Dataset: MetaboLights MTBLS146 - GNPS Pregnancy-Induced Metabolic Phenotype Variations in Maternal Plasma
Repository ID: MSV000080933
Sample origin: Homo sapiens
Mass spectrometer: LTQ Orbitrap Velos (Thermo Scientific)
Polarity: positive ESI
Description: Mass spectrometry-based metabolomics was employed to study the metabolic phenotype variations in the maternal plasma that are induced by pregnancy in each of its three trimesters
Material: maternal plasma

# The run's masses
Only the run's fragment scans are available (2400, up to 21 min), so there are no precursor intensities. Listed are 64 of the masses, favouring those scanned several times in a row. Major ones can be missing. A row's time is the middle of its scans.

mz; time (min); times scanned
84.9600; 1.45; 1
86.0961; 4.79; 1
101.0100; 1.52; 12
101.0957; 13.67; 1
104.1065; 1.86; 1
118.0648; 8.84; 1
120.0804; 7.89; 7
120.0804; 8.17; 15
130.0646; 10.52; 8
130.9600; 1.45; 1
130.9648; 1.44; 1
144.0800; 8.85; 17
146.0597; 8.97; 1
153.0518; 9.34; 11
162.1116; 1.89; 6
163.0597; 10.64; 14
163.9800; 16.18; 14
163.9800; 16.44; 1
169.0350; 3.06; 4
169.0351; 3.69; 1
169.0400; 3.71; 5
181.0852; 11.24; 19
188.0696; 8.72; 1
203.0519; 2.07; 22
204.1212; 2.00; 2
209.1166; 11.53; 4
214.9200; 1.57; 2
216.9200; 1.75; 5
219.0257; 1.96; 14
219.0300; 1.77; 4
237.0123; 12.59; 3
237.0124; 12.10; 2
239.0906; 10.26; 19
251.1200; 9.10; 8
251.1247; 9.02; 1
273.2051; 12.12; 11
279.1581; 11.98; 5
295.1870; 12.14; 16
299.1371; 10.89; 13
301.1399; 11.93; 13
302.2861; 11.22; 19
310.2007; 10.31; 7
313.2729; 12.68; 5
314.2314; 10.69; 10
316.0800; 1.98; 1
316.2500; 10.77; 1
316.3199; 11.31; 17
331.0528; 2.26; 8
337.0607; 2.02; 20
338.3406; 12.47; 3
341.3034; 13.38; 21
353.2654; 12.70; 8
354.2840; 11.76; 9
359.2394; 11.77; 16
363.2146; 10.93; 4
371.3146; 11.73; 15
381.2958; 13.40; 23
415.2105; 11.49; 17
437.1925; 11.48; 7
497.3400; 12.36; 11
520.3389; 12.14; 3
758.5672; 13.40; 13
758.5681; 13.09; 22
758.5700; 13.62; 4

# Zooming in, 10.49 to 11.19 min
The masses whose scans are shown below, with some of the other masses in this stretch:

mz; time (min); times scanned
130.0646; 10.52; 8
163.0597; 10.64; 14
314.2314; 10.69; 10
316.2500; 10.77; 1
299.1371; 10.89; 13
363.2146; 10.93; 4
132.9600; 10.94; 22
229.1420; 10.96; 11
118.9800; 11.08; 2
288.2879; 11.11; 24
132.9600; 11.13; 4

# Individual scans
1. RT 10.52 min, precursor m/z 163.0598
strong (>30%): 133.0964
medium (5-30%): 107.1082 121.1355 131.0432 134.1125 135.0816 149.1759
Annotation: Ion formula probably C6H11O5+. A better scan would help confirm this. Much of the strong signal is not assigned to this ion.

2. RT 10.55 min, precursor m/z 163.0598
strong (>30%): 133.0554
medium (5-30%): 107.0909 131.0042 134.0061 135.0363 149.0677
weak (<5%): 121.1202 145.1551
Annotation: Ion formula probably C6H11O5+. A better scan would help confirm this. Much of the strong signal is not assigned to this ion.

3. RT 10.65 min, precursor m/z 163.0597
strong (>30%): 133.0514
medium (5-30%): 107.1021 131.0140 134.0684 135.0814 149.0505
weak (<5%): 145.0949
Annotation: Ion formula probably C6H11O5+.

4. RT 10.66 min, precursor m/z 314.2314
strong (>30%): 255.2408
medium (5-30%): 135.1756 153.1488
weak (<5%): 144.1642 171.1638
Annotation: Ion formula probably C17H32NO4+. A better scan would help confirm this. Much of the strong signal is not assigned to this ion.

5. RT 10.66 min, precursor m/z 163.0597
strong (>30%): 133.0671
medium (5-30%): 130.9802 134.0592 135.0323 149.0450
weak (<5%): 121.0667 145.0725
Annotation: Ion formula probably C6H11O5+. A better scan would help confirm this. Much of the strong signal is not assigned to this ion.

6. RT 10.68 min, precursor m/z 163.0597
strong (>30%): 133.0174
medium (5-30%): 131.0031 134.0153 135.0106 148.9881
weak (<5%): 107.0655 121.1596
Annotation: Ion formula probably C6H11O5+. A better scan would help confirm this. Much of the strong signal is not assigned to this ion.

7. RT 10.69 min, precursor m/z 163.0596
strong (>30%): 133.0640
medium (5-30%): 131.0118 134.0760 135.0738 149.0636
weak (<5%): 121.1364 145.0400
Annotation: Ion formula probably C6H11O5+. A better scan would help confirm this. Much of the strong signal is not assigned to this ion.

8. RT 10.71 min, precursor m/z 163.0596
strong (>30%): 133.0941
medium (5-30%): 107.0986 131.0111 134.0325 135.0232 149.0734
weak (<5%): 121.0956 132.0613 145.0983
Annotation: Ion formula probably C6H11O5+. A better scan would help confirm this. Much of the strong signal is not assigned to this ion.

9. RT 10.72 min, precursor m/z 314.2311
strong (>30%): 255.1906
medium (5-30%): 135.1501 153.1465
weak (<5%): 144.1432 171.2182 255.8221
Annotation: Ion formula probably C17H32NO4+. A better scan would help confirm this. Much of the strong signal is not assigned to this ion.

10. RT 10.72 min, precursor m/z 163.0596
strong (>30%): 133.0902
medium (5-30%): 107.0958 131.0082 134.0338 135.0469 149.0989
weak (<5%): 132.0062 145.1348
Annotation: Ion formula probably C6H11O5+. A better scan would help confirm this. Much of the strong signal is not assigned to this ion.

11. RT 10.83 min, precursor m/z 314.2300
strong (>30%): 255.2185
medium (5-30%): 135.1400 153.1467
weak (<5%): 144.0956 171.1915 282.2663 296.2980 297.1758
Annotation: Ion formula probably C17H32NO4+. A better scan would help confirm this.

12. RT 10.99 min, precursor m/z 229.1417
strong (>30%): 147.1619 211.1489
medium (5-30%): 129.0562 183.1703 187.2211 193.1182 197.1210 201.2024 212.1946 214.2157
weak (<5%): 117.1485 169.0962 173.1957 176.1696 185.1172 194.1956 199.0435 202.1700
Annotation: Ion formula probably C12H21O4+. A better scan would help confirm this. Much of the strong signal is not assigned to this ion.

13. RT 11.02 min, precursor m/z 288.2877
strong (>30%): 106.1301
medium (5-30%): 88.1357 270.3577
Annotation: Ion formula probably C17H38NO2+. A better scan would help confirm this. Much of the strong signal is not assigned to this ion.

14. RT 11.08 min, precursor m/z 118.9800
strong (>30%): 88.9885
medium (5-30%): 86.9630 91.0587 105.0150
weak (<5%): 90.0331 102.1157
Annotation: Likely inorganic or metal-containing ion. A better scan would help confirm this.

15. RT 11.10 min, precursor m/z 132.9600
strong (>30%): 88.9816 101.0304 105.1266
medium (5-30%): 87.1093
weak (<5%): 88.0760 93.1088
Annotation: Likely inorganic or metal-containing ion. A better scan would help confirm this.

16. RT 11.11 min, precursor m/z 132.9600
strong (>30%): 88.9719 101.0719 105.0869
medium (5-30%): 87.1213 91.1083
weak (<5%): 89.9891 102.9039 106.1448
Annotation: Likely inorganic or metal-containing ion. A better scan would help confirm this.

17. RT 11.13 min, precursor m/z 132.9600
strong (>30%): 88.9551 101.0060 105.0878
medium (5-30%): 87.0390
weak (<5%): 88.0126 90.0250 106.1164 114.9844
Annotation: Likely inorganic or metal-containing ion. A better scan would help confirm this.

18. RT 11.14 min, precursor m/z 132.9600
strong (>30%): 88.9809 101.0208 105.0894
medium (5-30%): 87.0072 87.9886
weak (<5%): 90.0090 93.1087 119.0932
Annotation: Likely inorganic or metal-containing ion. A better scan would help confirm this.

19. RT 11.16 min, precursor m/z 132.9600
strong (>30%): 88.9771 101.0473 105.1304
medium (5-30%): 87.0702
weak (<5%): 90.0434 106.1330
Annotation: Likely inorganic or metal-containing ion. A better scan would help confirm this.

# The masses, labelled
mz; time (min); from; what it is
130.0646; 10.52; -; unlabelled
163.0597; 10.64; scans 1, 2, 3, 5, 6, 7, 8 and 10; tentatively C6H11O5+ (the spectrum may be mixed)
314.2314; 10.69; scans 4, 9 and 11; tentatively C17H32NO4+ (the spectrum may be mixed)
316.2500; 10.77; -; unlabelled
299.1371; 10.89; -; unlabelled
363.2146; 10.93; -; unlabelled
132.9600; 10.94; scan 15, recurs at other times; probably an inorganic or metal-containing ion (perhaps background, or a peak's tail)
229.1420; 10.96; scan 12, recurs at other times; tentatively C12H21O4+ (the spectrum may be mixed) (perhaps background, or a peak's tail)
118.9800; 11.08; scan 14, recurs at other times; probably an inorganic or metal-containing ion (perhaps background, or a peak's tail)
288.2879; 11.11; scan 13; tentatively C17H38NO2+ (the spectrum may be mixed)
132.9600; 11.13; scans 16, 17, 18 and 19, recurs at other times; probably an inorganic or metal-containing ion (perhaps background, or a peak's tail)